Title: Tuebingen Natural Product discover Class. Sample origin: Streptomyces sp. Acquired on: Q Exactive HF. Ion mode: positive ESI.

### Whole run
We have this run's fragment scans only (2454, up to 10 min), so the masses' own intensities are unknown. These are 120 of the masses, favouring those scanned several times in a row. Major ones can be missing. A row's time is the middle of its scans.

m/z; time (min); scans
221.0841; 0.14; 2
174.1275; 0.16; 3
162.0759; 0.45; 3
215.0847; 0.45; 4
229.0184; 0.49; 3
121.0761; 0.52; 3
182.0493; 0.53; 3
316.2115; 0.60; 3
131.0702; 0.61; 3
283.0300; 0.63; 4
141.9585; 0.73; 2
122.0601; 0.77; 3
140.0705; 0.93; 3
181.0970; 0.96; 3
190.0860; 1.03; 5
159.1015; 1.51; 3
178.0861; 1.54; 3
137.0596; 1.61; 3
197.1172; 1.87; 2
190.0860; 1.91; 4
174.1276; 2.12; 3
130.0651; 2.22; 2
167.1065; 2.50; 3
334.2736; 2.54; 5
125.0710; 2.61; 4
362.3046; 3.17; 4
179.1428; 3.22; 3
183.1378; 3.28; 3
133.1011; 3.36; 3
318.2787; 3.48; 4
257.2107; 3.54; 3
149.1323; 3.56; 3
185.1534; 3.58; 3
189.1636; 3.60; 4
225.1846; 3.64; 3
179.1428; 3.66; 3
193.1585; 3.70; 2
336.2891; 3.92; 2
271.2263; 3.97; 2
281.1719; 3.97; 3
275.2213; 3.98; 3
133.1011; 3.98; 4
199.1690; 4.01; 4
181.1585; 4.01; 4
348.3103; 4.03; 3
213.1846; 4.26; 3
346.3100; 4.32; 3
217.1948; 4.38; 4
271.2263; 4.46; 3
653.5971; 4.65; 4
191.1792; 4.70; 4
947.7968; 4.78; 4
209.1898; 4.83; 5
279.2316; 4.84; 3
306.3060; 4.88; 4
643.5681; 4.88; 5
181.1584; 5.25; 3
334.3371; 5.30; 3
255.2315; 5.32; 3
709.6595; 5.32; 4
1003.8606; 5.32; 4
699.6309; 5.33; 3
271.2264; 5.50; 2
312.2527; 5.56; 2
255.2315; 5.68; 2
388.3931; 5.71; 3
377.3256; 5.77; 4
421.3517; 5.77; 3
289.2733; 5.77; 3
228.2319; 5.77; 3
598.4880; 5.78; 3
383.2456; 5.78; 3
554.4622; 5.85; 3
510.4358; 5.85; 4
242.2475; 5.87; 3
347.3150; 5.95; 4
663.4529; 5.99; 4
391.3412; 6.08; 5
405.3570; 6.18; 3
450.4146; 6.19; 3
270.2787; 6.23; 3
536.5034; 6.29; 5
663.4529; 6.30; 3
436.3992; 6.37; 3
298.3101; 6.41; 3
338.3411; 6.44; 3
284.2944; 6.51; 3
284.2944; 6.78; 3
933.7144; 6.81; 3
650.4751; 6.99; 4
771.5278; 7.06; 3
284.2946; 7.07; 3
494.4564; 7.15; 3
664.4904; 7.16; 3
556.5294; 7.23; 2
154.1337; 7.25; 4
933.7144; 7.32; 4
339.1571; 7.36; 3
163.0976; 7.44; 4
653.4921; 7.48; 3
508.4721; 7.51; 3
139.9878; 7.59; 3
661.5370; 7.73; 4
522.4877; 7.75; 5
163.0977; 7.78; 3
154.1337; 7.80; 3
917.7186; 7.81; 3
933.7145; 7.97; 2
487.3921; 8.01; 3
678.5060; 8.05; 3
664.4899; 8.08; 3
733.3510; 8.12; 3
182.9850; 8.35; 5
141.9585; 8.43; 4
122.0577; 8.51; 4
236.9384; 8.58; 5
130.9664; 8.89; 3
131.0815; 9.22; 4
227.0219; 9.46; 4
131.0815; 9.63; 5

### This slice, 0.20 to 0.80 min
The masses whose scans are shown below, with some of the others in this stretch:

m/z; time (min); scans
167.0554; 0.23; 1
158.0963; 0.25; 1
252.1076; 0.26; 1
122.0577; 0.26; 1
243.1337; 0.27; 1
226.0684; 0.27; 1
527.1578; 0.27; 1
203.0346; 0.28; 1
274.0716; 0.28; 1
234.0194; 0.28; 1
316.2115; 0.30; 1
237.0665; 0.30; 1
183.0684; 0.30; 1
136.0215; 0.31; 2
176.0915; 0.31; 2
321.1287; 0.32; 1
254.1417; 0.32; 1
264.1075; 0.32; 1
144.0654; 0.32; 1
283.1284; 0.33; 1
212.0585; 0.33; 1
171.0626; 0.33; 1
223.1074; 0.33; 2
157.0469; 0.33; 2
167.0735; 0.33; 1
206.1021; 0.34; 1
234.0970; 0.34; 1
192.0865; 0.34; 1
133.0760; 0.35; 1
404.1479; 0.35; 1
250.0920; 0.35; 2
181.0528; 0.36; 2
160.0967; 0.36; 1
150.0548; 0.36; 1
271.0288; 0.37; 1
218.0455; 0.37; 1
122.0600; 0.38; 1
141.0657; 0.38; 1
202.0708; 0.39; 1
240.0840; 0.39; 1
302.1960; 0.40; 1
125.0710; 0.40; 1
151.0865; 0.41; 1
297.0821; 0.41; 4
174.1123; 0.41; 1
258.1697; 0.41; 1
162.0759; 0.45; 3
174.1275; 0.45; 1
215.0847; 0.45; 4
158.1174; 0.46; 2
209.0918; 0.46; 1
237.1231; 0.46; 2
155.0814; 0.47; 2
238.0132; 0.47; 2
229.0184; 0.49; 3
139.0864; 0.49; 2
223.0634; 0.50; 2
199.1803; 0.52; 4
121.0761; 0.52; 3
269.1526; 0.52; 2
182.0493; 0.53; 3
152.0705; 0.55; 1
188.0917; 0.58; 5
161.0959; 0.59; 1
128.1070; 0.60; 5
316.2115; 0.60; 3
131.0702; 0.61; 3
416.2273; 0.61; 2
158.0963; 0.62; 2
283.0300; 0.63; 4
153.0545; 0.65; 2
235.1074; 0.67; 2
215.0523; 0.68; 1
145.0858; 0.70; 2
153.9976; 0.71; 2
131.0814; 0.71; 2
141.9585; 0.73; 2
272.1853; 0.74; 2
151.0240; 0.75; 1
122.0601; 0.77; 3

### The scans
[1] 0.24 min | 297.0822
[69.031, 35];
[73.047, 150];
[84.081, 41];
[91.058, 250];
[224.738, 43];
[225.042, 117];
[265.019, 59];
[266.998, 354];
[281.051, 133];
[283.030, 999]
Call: Likely iron adduct ion: FeC10H25O4S+. Confidence 0.68.

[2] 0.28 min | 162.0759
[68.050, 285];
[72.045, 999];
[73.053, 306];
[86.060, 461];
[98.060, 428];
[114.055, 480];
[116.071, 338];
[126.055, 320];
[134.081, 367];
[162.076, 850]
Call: Composition C6H12NO4+; not identified further. Confidence 1.00.
Fragment ions:
- 68.050 C4H6N+
- 72.045 C3H6NO+
- 86.060 C4H8NO+
- 98.060 C5H8NO+
- 114.055 C5H8NO2+
- 116.071 C5H10NO2+
- 126.055 C6H8NO2+
- 134.081 C5H12NO3+
- 162.076 C6H12NO4+ (precursor)

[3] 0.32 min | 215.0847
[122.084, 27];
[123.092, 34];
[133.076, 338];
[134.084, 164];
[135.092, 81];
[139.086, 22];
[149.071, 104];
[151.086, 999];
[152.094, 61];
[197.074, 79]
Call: Best ion formula, uncertain: C9H15N2O2S+. Confidence 0.65.
Fragment ions:
- 133.076 C8H9N2+
- 134.084 C8H10N2+•
- 135.092 C8H11N2+
- 149.071 C8H9N2O+
- 151.086 C8H11N2O+
- 197.074 C9H13N2OS+

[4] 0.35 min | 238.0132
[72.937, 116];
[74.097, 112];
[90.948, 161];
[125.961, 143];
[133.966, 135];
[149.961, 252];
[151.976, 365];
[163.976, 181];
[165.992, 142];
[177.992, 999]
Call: Likely inorganic or metal-containing ion. Confidence 0.80.

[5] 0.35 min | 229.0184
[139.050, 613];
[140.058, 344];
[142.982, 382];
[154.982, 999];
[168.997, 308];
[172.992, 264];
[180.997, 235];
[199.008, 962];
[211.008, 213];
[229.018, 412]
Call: Losses from the precursor: H2O to 211.008, CH2O to 199.008, C2H4O2 to 168.997.

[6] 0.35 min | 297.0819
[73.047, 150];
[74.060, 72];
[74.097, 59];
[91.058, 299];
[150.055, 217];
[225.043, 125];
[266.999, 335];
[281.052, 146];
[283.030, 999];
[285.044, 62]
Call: Likely iron adduct ion: FeC10H25O4S+. Confidence 0.68.

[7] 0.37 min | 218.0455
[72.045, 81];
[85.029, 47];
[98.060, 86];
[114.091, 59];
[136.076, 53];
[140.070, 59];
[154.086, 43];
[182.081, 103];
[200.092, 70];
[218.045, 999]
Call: Small ions: 85.029 C4H5O2+.

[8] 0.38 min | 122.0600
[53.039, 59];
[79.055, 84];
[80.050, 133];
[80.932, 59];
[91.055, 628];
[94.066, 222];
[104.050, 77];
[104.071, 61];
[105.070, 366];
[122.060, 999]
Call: Ion C7H8NO+, likely [M+H]+ of C7H7NO; structure open.

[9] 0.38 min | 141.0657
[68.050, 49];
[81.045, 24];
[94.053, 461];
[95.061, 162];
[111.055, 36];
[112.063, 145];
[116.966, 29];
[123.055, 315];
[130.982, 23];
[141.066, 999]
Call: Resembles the [M+H]+ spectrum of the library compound (COCc1c[n+]([O-])c(C)cn1, m/z 155.0815); the precursor differs by -CH2. Ion C6H9N2O2+, neutral C6H8N2O2. The formula is firmer than the structure.
Fragment ions:
- 68.050 C4H6N+
- 81.045 C4H5N2+
- 94.053 C5H6N2+•
- 95.061 C5H7N2+
- 111.055 C5H7N2O+
- 123.055 C6H7N2O+
- 141.066 C6H9N2O2+ (precursor)

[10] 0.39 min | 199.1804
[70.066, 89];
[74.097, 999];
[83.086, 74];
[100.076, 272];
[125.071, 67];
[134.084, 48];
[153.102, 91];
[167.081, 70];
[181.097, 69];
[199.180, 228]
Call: Ion C11H23N2O+, likely [M+H]+ of C11H22N2O; structure open. Confidence 0.94. Likely class: Organic carbonic acids and derivatives.
Fragment ions:
- 70.066 C4H8N+
- 74.097 C4H12N+
- 83.086 C6H11+
- 100.076 C5H10NO+
- 199.180 C11H23N2O+ (precursor)
Possible structures for C11H22N2O [M+H]+ (probability):
- 3-cyclohexyl-1,1-diethylurea, CCN(CC)C(=O)NC1CCCCC1, p=39%
- 3-(cyclopentylmethyl)-1,1-diethylurea, CCN(CC)C(=O)NCC1CCCC1, p=3%
- not listed, p=58%

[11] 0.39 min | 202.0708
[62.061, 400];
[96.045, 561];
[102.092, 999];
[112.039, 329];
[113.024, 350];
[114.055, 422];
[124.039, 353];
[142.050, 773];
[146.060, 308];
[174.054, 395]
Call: Composition C8H12NO5+; not identified further. Confidence 1.00.
Fragment ions:
- 62.061 C2H8NO+
- 96.045 C5H6NO+
- 102.092 C5H12NO+
- 112.039 C5H6NO2+
- 113.024 C5H5O3+
- 114.055 C5H8NO2+
- 124.039 C6H6NO2+
- 142.050 C6H8NO3+
Possible structures (probability):
- CC(=O)NC1C(=O)OC(CO)C(O)C1O as [M+H-H2O]+, p=28%
- CC(=O)NC1=CC(O)C(CO)OC1=O as [M+H]+, p=12%
- CC(=O)NC1C2OCC(O2)C2OC12O as [M+H]+, p=5%
- not listed, p=55%

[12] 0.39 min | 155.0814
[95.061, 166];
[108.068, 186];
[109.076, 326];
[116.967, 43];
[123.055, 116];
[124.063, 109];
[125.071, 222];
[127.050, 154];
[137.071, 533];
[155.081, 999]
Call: Ion C7H11N2O2+, likely [M+H]+ of C7H10N2O2; structure open. Confidence 0.92.
Fragment ions:
- 95.061 C5H7N2+
- 108.068 C6H8N2+•
- 109.076 C6H9N2+
- 123.055 C6H7N2O+
- 124.063 C6H8N2O+•
- 125.071 C6H9N2O+
- 127.050 C5H7N2O2+
- 137.071 C7H9N2O+
- 155.081 C7H11N2O2+ (precursor)

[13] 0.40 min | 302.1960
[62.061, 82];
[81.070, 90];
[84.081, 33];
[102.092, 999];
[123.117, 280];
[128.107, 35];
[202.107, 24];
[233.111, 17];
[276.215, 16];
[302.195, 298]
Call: [M+H]+ of C15H27NO5; best candidate, uncertain: CC1(C)CC(OC(=O)CCC(=O)O)CC(C)(C)N1CCO. Confidence 0.65.
Fragment ions:
- 62.061 C2H8NO+
- 81.070 C6H9+
- 102.092 C5H12NO+
- 123.117 C9H15+
- 302.195 C15H28NO5+ (precursor)
Possible structures for C15H27NO5 [M+H]+ (probability):
- CC1(C)CC(OC(=O)CCC(=O)O)CC(C)(C)N1CCO, p=65%
- CC1(C)CC(O)CC(C)(C)N1CCOC(=O)CCC(=O)O, p=5%
- CCON1C(C)(C)CC(OC(=O)CCC(=O)O)CC1(C)C, p=4%
- CC(O)N1C(C)(C)CC(OC(=O)CCC(=O)O)CC1(C)C, p=3%
- not listed, p=23%

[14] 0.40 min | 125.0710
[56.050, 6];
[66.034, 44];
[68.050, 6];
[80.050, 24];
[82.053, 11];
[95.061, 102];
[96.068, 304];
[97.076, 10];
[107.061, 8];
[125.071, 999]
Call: Composition C6H9N2O+; not identified further. Confidence 1.00.
Fragment ions:
- 66.034 C4H4N+
- 80.050 C5H6N+
- 95.061 C5H7N2+
- 125.071 C6H9N2O+ (precursor)

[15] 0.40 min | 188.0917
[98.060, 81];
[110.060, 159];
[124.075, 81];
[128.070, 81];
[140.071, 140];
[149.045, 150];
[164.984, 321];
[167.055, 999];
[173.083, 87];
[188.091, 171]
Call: Likely siloxane background ion. Confidence 0.95.

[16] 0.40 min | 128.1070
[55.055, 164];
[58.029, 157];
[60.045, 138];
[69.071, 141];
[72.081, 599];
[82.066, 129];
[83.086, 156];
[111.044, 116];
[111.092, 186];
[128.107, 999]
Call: Composition C7H14NO+; not identified further. Confidence 0.97.
Fragment ions:
- 55.055 C4H7+
- 58.029 C2H4NO+
- 60.045 C2H6NO+
- 69.071 C5H9+
- 72.081 C4H10N+
- 82.066 C5H8N+
- 83.086 C6H11+
- 128.107 C7H14NO+ (precursor)

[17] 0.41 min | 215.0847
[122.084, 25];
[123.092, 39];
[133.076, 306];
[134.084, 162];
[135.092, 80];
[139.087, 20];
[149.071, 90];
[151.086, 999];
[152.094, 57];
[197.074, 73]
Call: Best ion formula, uncertain: C9H15N2O2S+. Confidence 0.65.
Fragment ions:
- 133.076 C8H9N2+
- 134.084 C8H10N2+•
- 135.092 C8H11N2+
- 149.071 C8H9N2O+
- 151.086 C8H11N2O+
- 197.074 C9H13N2OS+

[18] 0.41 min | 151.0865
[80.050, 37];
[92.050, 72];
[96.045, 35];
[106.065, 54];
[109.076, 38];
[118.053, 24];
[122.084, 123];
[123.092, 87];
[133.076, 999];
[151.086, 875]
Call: Level 3: related to the [M+H]+ ion of Loroquine, O=C1CCn2ccc(CO)c21, with +HN -O (-0.9840 Da). Ion C8H11N2O+, neutral C8H10N2O. The formula is firmer than the structure.
Fragment ions:
- 80.050 C5H6N+
- 96.045 C5H6NO+
- 106.065 C7H8N+
- 122.084 C7H10N2+•
- 123.092 C7H11N2+
- 133.076 C8H9N2+
- 151.086 C8H11N2O+ (precursor)

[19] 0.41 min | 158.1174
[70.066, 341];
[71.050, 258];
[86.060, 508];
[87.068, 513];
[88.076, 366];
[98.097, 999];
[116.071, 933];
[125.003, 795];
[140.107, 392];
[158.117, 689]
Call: Ion C8H16NO2+, likely [M+H]+ of C8H15NO2; structure open. Confidence 0.73.
Fragment ions:
- 70.066 C4H8N+
- 71.050 C4H7O+
- 86.060 C4H8NO+
- 88.076 C4H10NO+
- 98.097 C6H12N+
- 116.071 C5H10NO2+
- 140.107 C8H14NO+
- 158.117 C8H16NO2+ (precursor)

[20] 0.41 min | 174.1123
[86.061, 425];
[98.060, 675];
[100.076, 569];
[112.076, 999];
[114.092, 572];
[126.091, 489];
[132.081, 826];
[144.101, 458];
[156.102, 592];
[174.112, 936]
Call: Ion C8H16NO3+, likely [M+H]+ of C8H15NO3; structure open. Confidence 0.82.
Fragment ions:
- 86.061 C4H8NO+
- 98.060 C5H8NO+
- 100.076 C5H10NO+
- 112.076 C6H10NO+
- 114.092 C6H12NO+
- 126.091 C7H12NO+
- 156.102 C8H14NO2+
- 174.112 C8H16NO3+ (precursor)

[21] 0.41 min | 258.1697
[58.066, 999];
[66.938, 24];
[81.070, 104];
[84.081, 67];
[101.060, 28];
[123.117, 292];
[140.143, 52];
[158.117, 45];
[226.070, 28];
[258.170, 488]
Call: Ion C13H24NO4+, likely [M+H]+ of C13H23NO4; structure open. Confidence 0.99.
Fragment ions:
- 58.066 C3H8N+
- 81.070 C6H9+
- 84.081 C5H10N+
- 123.117 C9H15+
- 140.143 C9H18N+
- 158.117 C8H16NO2+
- 258.170 C13H24NO4+ (precursor)
Possible structures for C13H23NO4 [M+H]+ (probability):
- 4-oxo-4-(2,2,6,6-tetramethylpiperidin-4-yl)oxybutanoic acid, CC1(C)CC(OC(=O)CCC(=O)O)CC(C)(C)N1, p=39%
- COC(=O)CC(=O)OC1CC(C)(C)NC(C)(C)C1, p=7%
- not listed, p=54%

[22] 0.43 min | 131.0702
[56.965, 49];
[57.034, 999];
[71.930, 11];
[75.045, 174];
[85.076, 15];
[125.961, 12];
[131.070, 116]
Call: Ion C6H11O3+, likely [M+H]+ of C6H10O3; structure open. Confidence 0.82.
Fragment ions:
- 57.034 C3H5O+
- 75.045 C3H7O2+
- 131.070 C6H11O3+ (precursor)
Possible structures (probability):
- Propionic anhydride, CCC(=O)OC(=O)CC as [M+H]+, p=14%
- Glycerol 1-propanoate, CCC(=O)OCC(O)CO as [M+H-H2O]+, p=6%
- 2-oxopropyl propanoate, CCC(=O)OCC(C)=O as [M+H]+, p=5%
- (3-methyloxiran-2-yl) propanoate, CCC(=O)OC1OC1C as [M+H]+, p=3%
- not listed, p=72%

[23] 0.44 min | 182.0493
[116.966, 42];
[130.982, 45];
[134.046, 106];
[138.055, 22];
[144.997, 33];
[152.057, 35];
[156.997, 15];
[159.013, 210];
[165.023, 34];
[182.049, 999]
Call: Composition C6H8N5S+; not identified further.

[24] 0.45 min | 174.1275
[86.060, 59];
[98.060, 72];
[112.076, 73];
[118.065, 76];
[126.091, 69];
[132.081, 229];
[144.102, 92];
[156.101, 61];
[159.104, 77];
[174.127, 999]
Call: Ion C12H16N+, likely [M+H]+ of C12H15N; structure open.

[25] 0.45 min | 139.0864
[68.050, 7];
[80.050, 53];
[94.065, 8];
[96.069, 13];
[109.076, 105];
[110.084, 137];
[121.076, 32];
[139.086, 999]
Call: Ion C7H11N2O+, likely [M+H]+ of C7H10N2O; structure open. Confidence 0.83.
Fragment ions:
- 68.050 C4H6N+
- 80.050 C5H6N+
- 94.065 C6H8N+
- 109.076 C6H9N2+
- 121.076 C7H9N2+
- 139.086 C7H11N2O+ (precursor)

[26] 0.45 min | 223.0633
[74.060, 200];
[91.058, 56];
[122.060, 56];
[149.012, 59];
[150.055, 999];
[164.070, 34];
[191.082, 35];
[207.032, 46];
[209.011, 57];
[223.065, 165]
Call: Small ions: 122.060 C7H8NO+.

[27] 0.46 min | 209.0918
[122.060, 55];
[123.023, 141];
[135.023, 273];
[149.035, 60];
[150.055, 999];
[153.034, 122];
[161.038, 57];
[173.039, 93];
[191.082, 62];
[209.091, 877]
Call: Composition C10H13N2O3+; not identified further. Confidence 1.00.
Fragment ions:
- 122.060 C7H8NO+
- 149.035 C7H5N2O2+
- 150.055 C8H8NO2+
- 191.082 C10H11N2O2+
- 209.091 C10H13N2O3+ (precursor)

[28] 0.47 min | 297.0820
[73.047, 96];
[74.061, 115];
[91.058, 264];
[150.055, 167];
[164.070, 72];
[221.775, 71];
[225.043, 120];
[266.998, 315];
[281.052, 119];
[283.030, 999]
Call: Likely iron adduct ion: FeC10H25O4S+. Confidence 0.68.

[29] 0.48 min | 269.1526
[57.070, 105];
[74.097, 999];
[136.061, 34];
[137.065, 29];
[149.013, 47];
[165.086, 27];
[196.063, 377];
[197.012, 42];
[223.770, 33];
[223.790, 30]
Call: Tentative formulas, best first: C13H22ClN4+ 0.34. Small ions: 74.097 C4H12N+, 57.070 C4H9+.

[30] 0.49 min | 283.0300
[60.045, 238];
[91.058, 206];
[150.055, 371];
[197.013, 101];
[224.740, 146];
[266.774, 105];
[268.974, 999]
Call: Likely inorganic or metal-containing ion. This scan alone may not settle the call. Confidence 0.78.

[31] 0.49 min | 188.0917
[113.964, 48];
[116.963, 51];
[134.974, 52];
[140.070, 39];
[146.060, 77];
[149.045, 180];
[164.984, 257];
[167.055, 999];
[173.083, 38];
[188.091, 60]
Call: Likely siloxane background ion. Confidence 0.95.

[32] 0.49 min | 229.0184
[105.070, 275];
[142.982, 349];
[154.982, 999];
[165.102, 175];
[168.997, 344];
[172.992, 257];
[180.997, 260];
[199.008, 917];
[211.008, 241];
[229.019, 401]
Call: Losses from the precursor: H2O to 211.008, CH2O to 199.008, C2H4O2 to 168.997. Small ions: 105.070 C8H9+.

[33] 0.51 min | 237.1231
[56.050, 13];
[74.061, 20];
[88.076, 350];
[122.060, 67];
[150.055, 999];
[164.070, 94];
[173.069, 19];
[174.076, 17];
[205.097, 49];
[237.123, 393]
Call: Ion C12H17N2O3+, likely [M+H]+ of C12H16N2O3; structure open. Confidence 0.71.
Fragment ions:
- 88.076 C4H10NO+
- 122.060 C7H8NO+
- 150.055 C8H8NO2+
- 164.070 C9H10NO2+
- 205.097 C11H13N2O2+
- 237.123 C12H17N2O3+ (precursor)

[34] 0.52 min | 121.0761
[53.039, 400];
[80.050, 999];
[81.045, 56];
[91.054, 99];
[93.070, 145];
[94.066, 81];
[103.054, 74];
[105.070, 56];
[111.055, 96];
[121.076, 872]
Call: Appears at about the same time as scan 25, and the two masses fit one molecule, C7H10N2O, as [M+H]+ there and [M+H-H2O]+ here. The ion is then C7H9N2+.
Fragment ions:
- 53.039 C4H5+
- 80.050 C5H6N+
- 81.045 C4H5N2+
- 94.066 C6H8N+
- 121.076 C7H9N2+ (precursor)

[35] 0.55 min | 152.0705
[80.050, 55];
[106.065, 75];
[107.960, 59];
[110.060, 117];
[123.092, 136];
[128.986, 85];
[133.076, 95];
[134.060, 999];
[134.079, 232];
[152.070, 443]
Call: Ion C8H10NO2+, likely [M+H]+ of C8H9NO2; structure open. Confidence 0.81.
Fragment ions:
- 80.050 C5H6N+
- 106.065 C7H8N+
- 110.060 C6H8NO+
- 134.060 C8H8NO+
- 152.070 C8H10NO2+ (precursor)

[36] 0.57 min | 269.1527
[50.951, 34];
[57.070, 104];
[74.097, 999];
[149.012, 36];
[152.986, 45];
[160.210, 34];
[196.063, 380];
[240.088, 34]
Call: Small ions: 74.097 C4H12N+, 57.070 C4H9+.

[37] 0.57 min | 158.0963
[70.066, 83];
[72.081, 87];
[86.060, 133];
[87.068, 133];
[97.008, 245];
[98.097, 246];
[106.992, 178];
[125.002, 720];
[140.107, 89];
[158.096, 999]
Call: Small ions: 70.066 C4H8N+.

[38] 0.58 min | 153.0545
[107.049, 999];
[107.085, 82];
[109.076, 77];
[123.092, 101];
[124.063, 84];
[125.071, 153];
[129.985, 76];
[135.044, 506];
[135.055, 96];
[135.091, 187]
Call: Ion C8H9O3+, likely [M+H]+ of C8H8O3; structure open. Confidence 0.93.
Fragment ions:
- 107.049 C7H7O+
- 135.044 C8H7O2+
Possible structures for C8H8O3 [M+H]+ (probability):
- 4-hydroxyphenylacetic acid, O=C(O)Cc1ccc(O)cc1, p=5%
- 2-Hydroxyphenylacetic acid, O=C(O)Cc1ccccc1O, p=5%
- Phenoxyacetic acid, O=C(O)COc1ccccc1, p=4%
- 2,4'-dihydroxyacetophenone, O=C(CO)c1ccc(O)cc1, p=3%
- not listed, p=83%

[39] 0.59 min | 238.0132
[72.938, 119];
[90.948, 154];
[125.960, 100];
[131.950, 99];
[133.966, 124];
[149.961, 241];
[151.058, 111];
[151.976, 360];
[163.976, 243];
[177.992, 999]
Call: Likely inorganic or metal-containing ion. Confidence 0.80.

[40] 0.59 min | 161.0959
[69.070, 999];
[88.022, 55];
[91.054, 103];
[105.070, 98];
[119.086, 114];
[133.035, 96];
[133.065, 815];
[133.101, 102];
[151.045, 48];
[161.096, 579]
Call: Composition C11H13O+; not identified further. Confidence 1.00.
Fragment ions:
- 69.070 C5H9+
- 91.054 C7H7+
- 105.070 C8H9+
- 119.086 C9H11+
- 133.065 C9H9O+
- 133.101 C10H13+
- 161.096 C11H13O+ (precursor)

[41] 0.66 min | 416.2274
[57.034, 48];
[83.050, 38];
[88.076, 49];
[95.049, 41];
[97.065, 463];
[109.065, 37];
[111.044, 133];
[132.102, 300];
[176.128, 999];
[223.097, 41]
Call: Best ion formula, uncertain: C20H34NO8+. Confidence 0.84.
Fragment ions:
- 57.034 C3H5O+
- 88.076 C4H10NO+
- 95.049 C6H7O+
- 97.065 C6H9O+
- 111.044 C6H7O2+
- 132.102 C6H14NO2+
- 176.128 C8H18NO3+
- 223.097 C12H15O4+

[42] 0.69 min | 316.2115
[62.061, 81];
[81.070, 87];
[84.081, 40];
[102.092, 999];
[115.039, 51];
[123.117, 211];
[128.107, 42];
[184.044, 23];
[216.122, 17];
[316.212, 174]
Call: Ion C16H30NO5+, likely [M+H]+ of C16H29NO5; structure open. Confidence 0.90.
Fragment ions:
- 62.061 C2H8NO+
- 81.070 C6H9+
- 102.092 C5H12NO+
- 115.039 C5H7O3+
- 123.117 C9H15+
- 128.107 C7H14NO+
- 316.212 C16H30NO5+ (precursor)
Possible structures for C16H29NO5 [M+H]+ (probability):
- COC(=O)CCC(=O)OCCN1C(C)(C)CC(O)CC1(C)C, p=11%
- CC1(C)CC(OC(=O)CCCC(=O)O)CC(C)(C)N1CCO (in silico), p=3%
- COC(=O)CCC(=O)OC1CC(C)(C)N(CCO)C(C)(C)C1 (in silico), p=3%
- not listed, p=83%

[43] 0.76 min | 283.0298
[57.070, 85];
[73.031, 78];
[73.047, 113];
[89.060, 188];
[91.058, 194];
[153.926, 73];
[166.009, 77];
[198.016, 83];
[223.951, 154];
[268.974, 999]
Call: Likely inorganic or metal-containing ion. This scan alone may not settle the call. Confidence 0.78.

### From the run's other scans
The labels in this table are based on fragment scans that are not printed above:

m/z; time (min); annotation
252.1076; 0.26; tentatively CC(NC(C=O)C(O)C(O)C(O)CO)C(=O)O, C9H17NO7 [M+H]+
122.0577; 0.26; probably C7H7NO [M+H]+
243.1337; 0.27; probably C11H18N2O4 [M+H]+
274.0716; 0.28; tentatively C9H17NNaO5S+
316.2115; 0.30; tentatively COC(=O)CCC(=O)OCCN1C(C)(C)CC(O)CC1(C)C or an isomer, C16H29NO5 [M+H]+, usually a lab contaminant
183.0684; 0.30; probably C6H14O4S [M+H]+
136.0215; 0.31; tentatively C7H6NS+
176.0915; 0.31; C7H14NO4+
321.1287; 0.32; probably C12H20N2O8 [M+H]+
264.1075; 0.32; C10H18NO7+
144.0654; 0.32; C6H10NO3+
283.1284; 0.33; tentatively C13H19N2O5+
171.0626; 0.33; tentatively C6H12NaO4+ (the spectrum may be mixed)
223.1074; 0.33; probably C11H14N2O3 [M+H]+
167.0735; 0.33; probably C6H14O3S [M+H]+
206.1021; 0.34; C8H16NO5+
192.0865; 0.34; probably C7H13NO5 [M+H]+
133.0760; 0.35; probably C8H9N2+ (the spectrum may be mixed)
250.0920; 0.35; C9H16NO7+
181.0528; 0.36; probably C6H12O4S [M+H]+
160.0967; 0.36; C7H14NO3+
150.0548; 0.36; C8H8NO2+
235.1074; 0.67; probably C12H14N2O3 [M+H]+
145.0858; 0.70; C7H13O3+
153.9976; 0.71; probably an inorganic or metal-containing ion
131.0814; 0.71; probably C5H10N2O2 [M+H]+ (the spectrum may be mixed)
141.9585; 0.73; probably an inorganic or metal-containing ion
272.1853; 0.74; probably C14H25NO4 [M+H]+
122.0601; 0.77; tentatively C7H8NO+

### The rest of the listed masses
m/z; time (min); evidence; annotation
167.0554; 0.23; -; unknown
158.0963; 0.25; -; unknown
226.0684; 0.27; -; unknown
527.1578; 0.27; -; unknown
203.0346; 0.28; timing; probably [M+Na]+ of the molecule that gives 181.0528 (C6H12O4S)
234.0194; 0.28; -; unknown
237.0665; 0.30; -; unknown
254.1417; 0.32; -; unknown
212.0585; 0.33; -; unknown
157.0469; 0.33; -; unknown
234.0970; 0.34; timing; probably [M+H-H2O]+ of the molecule that gives 252.1076 (tentatively CC(NC(C=O)C(O)C(O)C(O)CO)C(=O)O)
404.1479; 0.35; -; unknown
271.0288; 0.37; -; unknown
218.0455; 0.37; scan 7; unknown
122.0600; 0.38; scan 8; probably C7H7NO [M+H]+
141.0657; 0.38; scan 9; probably C6H8N2O2 [M+H]+
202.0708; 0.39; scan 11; C8H12NO5+
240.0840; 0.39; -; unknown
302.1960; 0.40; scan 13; tentatively CC1(C)CC(OC(=O)CCC(=O)O)CC(C)(C)N1CCO, C15H27NO5 [M+H]+, usually a lab contaminant
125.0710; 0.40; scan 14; C6H9N2O+
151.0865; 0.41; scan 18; probably C8H10N2O [M+H]+
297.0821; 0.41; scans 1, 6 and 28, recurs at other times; probably an iron adduct ion (perhaps background, or a peak's tail)
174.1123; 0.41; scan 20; probably C8H15NO3 [M+H]+
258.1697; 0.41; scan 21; probably C13H23NO4 [M+H]+
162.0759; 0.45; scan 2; C6H12NO4+
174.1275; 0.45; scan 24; probably C12H15N [M+H]+
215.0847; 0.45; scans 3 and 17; tentatively C9H15N2O2S+
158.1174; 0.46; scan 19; probably C8H15NO2 [M+H]+
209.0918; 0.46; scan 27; C10H13N2O3+
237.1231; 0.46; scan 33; probably C12H16N2O3 [M+H]+
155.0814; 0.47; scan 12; probably C7H10N2O2 [M+H]+
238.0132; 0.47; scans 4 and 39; probably an inorganic or metal-containing ion
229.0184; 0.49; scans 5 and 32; unknown
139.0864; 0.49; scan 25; probably C7H10N2O [M+H]+
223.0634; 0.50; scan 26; unknown
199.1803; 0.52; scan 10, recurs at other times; probably C11H22N2O [M+H]+ (perhaps background, or a peak's tail)
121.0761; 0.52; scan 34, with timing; probably [M+H-H2O]+ of the molecule that gives 139.0864 (C7H10N2O)
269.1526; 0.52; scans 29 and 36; unknown
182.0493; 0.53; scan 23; probably C6H8N5S+
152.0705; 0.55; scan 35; probably C8H9NO2 [M+H]+
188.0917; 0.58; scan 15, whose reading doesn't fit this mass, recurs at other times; unknown (perhaps background, or a peak's tail)
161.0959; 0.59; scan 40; C11H13O+
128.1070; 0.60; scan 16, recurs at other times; C7H14NO+ (perhaps background, or a peak's tail)
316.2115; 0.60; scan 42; probably C16H29NO5 [M+H]+
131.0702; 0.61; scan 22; probably C6H10O3 [M+H]+
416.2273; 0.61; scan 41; tentatively C20H34NO8+
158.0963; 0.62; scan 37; unknown
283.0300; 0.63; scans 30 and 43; probably an inorganic or metal-containing ion
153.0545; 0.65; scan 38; probably C8H8O3 [M+H]+
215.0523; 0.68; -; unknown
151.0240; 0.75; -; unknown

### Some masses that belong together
- At 0.26 min, 2 masses probably come from one molecule, tentatively CC(NC(C=O)C(O)C(O)C(O)CO)C(=O)O (C9H17NO7): 252.1076 [M+H]+ and 234.0970 [M+H-H2O]+.
- At 0.36 min, 2 masses probably come from one molecule, C6H12O4S: 181.0528 [M+H]+ and 203.0346 [M+Na]+.
- At 0.49 min, 2 masses probably come from one molecule, C7H10N2O: 139.0864 [M+H]+ and 121.0761 [M+H-H2O]+.